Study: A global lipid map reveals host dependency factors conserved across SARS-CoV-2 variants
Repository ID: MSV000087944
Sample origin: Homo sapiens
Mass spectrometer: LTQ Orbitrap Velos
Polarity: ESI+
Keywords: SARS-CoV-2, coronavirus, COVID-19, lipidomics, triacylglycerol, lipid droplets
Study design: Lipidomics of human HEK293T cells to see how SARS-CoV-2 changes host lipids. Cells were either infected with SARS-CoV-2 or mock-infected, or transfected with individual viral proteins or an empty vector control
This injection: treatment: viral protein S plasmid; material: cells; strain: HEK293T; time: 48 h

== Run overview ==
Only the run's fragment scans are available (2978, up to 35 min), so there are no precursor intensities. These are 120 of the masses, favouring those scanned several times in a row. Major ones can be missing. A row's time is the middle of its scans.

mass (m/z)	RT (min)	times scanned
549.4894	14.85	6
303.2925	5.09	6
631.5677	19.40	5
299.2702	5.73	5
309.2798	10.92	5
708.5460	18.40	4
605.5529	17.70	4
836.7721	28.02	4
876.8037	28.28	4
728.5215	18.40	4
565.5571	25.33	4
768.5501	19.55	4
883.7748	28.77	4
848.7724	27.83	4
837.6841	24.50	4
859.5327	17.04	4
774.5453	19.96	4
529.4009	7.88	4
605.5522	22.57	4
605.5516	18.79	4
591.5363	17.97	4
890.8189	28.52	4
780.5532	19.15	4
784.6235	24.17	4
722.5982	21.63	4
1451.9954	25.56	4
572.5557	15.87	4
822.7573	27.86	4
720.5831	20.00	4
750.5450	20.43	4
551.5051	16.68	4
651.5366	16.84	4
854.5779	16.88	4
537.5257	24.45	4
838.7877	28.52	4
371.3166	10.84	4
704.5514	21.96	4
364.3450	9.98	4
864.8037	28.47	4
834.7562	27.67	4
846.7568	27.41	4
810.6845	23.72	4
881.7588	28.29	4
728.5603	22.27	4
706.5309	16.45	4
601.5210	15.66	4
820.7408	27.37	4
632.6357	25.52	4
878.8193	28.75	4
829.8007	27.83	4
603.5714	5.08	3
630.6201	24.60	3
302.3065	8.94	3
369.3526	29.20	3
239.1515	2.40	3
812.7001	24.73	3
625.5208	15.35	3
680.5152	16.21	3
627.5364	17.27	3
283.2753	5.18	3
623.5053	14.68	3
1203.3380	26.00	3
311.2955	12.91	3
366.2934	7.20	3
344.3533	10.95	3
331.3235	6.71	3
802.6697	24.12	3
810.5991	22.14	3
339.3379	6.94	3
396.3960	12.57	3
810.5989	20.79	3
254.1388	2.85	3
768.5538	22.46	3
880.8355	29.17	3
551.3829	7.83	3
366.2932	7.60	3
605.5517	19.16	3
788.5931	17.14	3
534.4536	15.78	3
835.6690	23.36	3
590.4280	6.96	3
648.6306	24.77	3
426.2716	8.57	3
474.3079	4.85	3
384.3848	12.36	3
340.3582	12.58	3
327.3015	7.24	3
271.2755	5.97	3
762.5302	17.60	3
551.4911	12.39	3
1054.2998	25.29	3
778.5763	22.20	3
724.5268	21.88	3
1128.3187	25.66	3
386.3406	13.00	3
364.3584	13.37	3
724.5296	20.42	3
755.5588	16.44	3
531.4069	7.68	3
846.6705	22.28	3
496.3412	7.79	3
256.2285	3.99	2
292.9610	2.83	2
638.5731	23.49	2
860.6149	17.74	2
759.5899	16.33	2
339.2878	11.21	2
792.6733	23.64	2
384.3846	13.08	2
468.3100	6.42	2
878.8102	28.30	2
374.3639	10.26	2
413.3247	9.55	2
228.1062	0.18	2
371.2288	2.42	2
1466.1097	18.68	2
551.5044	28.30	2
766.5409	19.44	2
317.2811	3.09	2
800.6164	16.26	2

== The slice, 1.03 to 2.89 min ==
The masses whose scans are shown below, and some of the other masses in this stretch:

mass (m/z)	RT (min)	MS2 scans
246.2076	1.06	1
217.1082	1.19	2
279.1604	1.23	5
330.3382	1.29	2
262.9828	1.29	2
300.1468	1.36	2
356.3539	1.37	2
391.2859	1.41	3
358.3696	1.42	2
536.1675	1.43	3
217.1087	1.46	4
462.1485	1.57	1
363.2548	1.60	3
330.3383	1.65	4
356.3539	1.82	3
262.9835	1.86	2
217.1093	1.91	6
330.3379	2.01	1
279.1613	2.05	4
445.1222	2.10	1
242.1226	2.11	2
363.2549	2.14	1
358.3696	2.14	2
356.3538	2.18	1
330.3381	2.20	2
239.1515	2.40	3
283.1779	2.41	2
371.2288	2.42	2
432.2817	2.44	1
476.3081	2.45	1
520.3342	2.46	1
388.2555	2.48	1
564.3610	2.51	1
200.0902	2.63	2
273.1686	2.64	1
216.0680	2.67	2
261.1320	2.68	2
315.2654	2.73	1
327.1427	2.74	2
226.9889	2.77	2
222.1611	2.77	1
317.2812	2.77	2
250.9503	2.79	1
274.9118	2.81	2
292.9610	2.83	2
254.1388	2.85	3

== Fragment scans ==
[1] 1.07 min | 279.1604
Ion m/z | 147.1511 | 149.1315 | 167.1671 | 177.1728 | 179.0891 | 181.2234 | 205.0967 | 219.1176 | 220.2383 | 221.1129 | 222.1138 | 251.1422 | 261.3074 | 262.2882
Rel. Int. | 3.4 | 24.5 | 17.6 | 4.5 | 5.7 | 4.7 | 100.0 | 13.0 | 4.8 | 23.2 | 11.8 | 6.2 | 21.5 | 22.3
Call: Best ion formula, uncertain: C16H23O4+. This scan alone may not settle the call. Some main peaks are unassigned, so the spectrum may be mixed.

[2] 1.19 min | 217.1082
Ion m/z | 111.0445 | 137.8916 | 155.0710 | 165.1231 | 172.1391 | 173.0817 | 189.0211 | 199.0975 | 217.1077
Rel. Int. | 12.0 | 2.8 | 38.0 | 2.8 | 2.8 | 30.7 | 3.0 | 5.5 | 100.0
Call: Precursor loses H2O to 199.0975. Ranked ion formulas (unconfirmed): C10H17O5+, score 0.87. The first would be C10H16O5 as [M+H]+. Assuming C10H17O5+: fragments: 199.0975 C10H15O4+, 173.0817 C8H13O4+, 155.0710 C8H11O3+, 111.0445 C6H7O2+. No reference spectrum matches.

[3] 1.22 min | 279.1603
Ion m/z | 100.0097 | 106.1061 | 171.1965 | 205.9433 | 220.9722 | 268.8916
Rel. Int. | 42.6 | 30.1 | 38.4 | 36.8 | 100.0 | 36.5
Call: Best ion formula, uncertain: C16H23O4+. This scan alone may not settle the call.

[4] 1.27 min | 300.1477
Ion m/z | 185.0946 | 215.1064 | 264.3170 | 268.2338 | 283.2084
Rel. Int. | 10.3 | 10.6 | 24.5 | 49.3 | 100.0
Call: Best ion formula, uncertain: C14H23ClN3O2+. This scan alone may not settle the call. Some main peaks are unassigned, so the spectrum may be mixed.

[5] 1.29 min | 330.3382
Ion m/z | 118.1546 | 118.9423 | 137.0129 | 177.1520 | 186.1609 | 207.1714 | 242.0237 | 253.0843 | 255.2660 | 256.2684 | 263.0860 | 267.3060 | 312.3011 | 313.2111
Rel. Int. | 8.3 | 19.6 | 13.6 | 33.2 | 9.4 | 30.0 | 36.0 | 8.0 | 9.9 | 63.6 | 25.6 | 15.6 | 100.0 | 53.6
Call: Best ion formula, uncertain: C20H44NO2+. Some main peaks are unassigned, so the spectrum may be mixed.

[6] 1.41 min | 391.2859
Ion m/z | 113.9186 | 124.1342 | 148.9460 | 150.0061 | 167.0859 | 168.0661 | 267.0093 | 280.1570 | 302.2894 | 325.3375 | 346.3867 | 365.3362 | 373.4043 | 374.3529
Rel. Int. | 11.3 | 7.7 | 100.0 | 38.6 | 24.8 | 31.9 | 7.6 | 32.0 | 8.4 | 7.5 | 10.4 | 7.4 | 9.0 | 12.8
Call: Ion formula C24H39O4+; adduct and structure open. This scan alone may not settle the call. Some main peaks are unassigned, so the spectrum may be mixed.

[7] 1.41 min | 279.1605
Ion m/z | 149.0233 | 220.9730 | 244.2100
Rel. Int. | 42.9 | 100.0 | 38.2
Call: Best ion formula, uncertain: C16H23O4+.

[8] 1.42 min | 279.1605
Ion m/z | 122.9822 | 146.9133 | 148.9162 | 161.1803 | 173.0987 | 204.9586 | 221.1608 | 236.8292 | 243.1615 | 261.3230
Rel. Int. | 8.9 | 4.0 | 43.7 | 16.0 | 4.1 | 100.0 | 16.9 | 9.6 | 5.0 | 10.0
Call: Best ion formula, uncertain: C16H23O4+. This scan alone may not settle the call. Some main peaks are unassigned, so the spectrum may be mixed.

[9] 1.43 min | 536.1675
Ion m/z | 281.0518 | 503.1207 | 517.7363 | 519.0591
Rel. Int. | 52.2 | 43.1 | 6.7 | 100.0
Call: Reads as siloxane background ion. This scan alone may not settle the call. Estimated probability 0.93.

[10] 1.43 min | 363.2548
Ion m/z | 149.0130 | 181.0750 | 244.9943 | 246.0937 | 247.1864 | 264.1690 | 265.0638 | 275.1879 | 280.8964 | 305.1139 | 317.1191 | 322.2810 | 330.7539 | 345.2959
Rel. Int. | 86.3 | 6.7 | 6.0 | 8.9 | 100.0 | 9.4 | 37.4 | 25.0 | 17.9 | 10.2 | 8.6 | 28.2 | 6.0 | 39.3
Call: Best ion formula, uncertain: C22H35O4+. This scan alone may not settle the call. Some main peaks are unassigned, so the spectrum may be mixed.

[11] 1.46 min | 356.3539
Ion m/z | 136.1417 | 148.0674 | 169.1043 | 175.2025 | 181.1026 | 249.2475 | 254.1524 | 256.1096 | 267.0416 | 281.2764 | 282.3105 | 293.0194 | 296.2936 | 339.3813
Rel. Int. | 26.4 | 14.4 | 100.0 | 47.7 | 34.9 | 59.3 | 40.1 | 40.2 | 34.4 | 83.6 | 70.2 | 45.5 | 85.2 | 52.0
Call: Best ion formula, uncertain: C22H46NO2+. Some main peaks are unassigned, so the spectrum may be mixed.

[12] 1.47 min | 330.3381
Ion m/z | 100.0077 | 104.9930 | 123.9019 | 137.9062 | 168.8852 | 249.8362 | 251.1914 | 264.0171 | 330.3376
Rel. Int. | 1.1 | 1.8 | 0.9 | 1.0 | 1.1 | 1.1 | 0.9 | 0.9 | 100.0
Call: Best ion formula, uncertain: C20H44NO2+.

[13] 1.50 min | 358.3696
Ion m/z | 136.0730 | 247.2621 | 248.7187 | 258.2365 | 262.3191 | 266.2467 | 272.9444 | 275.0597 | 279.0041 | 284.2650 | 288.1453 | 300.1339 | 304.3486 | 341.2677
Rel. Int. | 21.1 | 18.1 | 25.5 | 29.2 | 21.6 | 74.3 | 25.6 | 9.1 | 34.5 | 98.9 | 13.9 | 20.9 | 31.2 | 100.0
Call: Best ion formula, uncertain: C22H48NO2+. This scan alone may not settle the call. Some main peaks are unassigned, so the spectrum may be mixed.

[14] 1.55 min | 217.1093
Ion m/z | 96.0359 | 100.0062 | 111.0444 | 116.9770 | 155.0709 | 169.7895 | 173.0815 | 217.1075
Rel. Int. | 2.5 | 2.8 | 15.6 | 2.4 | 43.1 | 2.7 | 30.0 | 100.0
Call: Fragments with one fitting formula: 173.0815 C8H13O4+, 155.0709 C8H11O3+, 111.0444 C6H7O2+. No formula scored well. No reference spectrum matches.

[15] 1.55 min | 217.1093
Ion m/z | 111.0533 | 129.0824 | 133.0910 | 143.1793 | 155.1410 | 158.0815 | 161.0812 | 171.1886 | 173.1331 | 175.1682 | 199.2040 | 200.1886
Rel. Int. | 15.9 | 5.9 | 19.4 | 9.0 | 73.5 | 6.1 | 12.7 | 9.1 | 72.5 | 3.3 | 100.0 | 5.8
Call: No formula scored well. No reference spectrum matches.

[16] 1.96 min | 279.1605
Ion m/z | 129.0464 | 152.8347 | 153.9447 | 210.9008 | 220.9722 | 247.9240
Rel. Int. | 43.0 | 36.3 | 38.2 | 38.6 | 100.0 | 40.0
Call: Best ion formula, uncertain: C16H23O4+. This scan alone may not settle the call.

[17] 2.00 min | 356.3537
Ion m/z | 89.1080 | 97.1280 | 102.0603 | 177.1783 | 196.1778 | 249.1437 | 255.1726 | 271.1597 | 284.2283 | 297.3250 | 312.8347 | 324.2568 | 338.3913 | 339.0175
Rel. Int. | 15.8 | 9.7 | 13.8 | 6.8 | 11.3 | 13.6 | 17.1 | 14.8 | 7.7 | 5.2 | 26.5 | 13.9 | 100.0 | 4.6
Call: Best ion formula, uncertain: C22H46NO2+. Some main peaks are unassigned, so the spectrum may be mixed.

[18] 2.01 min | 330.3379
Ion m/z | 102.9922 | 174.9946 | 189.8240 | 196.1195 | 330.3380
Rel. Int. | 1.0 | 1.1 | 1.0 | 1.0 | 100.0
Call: Best ion formula, uncertain: C20H44NO2+.

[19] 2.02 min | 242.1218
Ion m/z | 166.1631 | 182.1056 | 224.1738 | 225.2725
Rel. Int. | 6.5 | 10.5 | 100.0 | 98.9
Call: Best ion formula, uncertain: C12H20NO2S+. This scan alone may not settle the call. Some main peaks are unassigned, so the spectrum may be mixed.

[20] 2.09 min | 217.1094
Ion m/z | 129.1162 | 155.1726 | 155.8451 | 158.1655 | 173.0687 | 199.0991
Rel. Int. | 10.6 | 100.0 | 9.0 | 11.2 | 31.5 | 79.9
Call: Precursor loses H2O to 199.0991. No formula scored well. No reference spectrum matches.

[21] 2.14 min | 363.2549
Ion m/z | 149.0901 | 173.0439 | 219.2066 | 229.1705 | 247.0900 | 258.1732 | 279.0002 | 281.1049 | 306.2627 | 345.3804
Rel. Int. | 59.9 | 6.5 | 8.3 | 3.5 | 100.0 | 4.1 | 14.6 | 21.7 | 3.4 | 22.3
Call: Best ion formula, uncertain: C22H35O4+. This scan alone may not settle the call. Some main peaks are unassigned, so the spectrum may be mixed.

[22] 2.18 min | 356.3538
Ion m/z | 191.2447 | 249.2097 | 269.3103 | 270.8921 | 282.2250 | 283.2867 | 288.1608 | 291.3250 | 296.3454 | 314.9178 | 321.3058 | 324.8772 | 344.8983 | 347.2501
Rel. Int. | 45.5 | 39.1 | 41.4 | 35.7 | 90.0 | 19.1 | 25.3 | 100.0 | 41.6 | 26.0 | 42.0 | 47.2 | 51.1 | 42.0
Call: Best ion formula, uncertain: C22H46NO2+. Some main peaks are unassigned, so the spectrum may be mixed.

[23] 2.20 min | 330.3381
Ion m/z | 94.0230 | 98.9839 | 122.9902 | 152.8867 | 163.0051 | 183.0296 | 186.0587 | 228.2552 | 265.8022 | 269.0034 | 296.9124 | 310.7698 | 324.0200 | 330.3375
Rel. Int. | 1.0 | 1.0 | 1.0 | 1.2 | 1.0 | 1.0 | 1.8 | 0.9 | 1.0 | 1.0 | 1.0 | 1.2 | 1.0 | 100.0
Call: Best ion formula, uncertain: C20H44NO2+. This scan alone may not settle the call.

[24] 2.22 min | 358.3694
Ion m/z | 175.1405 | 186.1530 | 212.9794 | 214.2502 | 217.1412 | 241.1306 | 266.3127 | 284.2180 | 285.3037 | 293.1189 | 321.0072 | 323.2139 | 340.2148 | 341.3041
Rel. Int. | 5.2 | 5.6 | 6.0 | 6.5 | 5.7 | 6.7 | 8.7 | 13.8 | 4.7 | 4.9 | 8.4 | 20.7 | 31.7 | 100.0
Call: Best ion formula, uncertain: C22H48NO2+. Some main peaks are unassigned, so the spectrum may be mixed.

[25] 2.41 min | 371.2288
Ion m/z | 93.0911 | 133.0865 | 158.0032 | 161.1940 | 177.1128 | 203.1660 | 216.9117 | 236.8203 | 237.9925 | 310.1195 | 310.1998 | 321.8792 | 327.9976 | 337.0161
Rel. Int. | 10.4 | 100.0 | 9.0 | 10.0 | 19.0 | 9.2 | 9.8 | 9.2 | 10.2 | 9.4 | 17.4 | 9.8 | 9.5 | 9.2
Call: Ion formula C16H35O9+; adduct and structure open. This scan alone may not settle the call. Estimated probability 0.92.
Assigned peaks:
177.1128 C8H17O4+
133.0865 C6H13O3+

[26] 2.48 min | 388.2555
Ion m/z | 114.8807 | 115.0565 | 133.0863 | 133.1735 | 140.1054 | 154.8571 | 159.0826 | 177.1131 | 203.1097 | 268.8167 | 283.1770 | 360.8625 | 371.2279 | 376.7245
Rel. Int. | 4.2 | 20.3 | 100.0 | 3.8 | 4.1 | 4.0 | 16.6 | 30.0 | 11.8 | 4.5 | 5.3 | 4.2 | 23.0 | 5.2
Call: Likely Octaethylene glycol, OCCOCCOCCOCCOCCOCCOCCOCCO (C16H34O9, [M+NH4]+). This scan alone may not settle the call. Estimated probability 0.72.
Structure candidates for C16H34O9 [M+NH4]+, most likely first:
Octaethylene glycol, OCCOCCOCCOCCOCCOCCOCCOCCO: 72%
something else: 28%
Assigned peaks:
371.2279 C16H35O9+ (loss of NH3)
283.1770 C12H27O7+ from *OCCOCCOCCOCCOCCOCCO
177.1131 C8H17O4+ from *CCOCCOCCOCCO
133.0863 C6H13O3+ from *CCOCCOCCO

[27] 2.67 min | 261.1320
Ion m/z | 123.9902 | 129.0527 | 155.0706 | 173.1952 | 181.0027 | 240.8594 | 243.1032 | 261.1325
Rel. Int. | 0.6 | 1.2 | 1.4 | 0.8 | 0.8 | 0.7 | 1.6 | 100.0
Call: Ion formula C10H22NaO6+; adduct and structure open. This ion alone may not settle the call.

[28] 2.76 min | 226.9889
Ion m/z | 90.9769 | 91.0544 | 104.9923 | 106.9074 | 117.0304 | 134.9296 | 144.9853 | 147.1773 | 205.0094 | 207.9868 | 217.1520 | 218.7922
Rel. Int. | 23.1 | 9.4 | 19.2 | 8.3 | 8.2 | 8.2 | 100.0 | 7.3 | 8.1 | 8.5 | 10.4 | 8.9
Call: Reads as inorganic or metal-containing ion. Estimated probability 0.80.

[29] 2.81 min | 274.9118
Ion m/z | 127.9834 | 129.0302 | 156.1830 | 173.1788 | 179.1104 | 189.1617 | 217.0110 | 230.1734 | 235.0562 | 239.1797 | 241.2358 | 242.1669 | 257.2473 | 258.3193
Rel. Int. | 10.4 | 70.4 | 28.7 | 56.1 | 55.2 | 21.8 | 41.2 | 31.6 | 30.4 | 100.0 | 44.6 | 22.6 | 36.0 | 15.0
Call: Reads as inorganic or metal-containing ion. This scan alone may not settle the call. Estimated probability 0.77.

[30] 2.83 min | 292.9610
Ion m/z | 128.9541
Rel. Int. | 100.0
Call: Reads as inorganic or metal-containing ion. Estimated probability 0.65.

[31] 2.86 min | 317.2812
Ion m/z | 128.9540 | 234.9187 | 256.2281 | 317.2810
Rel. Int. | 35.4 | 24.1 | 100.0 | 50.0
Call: Ion C17H37N2O3+, likely [M+H]+ of C17H36N2O3; structure open. This scan alone may not settle the call. Estimated probability 0.76.
Structure candidates for C17H36N2O3 [M+H]+, most likely first:
O=C(CCCCCCCCCCCO)NCCCNCCO (in silico): 6%
CCCCCCCCCC(O)CC(=O)NCCCNCCO (in silico): 6%
something else: 88%
Assigned peaks:
317.2810 C17H37N2O3+ precursor
256.2281 C15H30NO2+ (loss of C2H7NO)

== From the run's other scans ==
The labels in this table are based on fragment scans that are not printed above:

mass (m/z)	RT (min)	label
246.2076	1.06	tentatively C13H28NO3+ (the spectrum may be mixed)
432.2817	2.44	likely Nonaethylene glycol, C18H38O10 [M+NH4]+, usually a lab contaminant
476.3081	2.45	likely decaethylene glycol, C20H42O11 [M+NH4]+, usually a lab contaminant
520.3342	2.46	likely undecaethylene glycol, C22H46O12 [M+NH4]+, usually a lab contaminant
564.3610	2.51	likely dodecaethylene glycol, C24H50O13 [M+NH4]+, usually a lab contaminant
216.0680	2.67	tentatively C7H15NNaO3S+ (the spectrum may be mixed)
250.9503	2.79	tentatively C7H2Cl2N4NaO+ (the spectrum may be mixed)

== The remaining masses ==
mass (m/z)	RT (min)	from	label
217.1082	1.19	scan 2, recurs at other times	not assigned (perhaps background, or a peak's tail)
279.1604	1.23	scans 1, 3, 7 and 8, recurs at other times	tentatively C16H23O4+ (the spectrum may be mixed) (perhaps background, or a peak's tail)
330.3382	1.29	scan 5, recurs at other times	tentatively C20H44NO2+ (the spectrum may be mixed) (perhaps background, or a peak's tail)
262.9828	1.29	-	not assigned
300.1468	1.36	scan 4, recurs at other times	tentatively C14H23ClN3O2+ (the spectrum may be mixed) (perhaps background, or a peak's tail)
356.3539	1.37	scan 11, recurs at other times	tentatively C22H46NO2+ (the spectrum may be mixed) (perhaps background, or a peak's tail)
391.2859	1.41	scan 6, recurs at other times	probably C24H39O4+ (the spectrum may be mixed) (perhaps background, or a peak's tail)
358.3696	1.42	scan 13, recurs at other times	tentatively C22H48NO2+ (the spectrum may be mixed) (perhaps background, or a peak's tail)
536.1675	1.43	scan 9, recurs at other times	probably a siloxane background ion (perhaps background, or a peak's tail)
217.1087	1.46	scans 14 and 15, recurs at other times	not assigned (perhaps background, or a peak's tail)
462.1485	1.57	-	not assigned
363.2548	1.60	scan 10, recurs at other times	tentatively C22H35O4+ (the spectrum may be mixed) (perhaps background, or a peak's tail)
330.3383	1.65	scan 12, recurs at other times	tentatively C20H44NO2+ (perhaps background, or a peak's tail)
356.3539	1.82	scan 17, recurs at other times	tentatively C22H46NO2+ (the spectrum may be mixed) (perhaps background, or a peak's tail)
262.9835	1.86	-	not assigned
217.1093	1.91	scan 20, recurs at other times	not assigned (perhaps background, or a peak's tail)
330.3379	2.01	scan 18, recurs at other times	tentatively C20H44NO2+ (perhaps background, or a peak's tail)
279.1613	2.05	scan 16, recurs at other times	tentatively C16H23O4+ (perhaps background, or a peak's tail)
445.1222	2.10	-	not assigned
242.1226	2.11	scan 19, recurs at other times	tentatively C12H20NO2S+ (the spectrum may be mixed) (perhaps background, or a peak's tail)
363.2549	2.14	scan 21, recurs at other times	tentatively C22H35O4+ (the spectrum may be mixed) (perhaps background, or a peak's tail)
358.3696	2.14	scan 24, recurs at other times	tentatively C22H48NO2+ (the spectrum may be mixed) (perhaps background, or a peak's tail)
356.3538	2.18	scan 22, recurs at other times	tentatively C22H46NO2+ (the spectrum may be mixed) (perhaps background, or a peak's tail)
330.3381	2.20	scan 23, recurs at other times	tentatively C20H44NO2+ (perhaps background, or a peak's tail)
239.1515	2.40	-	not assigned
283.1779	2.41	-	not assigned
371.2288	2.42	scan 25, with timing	probably [M+H]+ of the molecule that gives 388.2555 (likely Octaethylene glycol), usually a lab contaminant
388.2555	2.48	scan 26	likely Octaethylene glycol, C16H34O9 [M+NH4]+, usually a lab contaminant
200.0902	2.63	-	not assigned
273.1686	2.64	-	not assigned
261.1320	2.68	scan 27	probably C10H22NaO6+
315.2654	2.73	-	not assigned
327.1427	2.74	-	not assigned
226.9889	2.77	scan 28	probably an inorganic or metal-containing ion
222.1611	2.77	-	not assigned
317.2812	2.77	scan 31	probably C17H36N2O3 [M+H]+
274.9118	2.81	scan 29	probably an inorganic or metal-containing ion
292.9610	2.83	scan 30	probably an inorganic or metal-containing ion
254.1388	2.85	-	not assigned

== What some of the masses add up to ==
- At 2.48 min, 2 masses probably come from one molecule, likely Octaethylene glycol (C16H34O9), usually a lab contaminant: 388.2555 [M+NH4]+ and 371.2288 [M+H]+.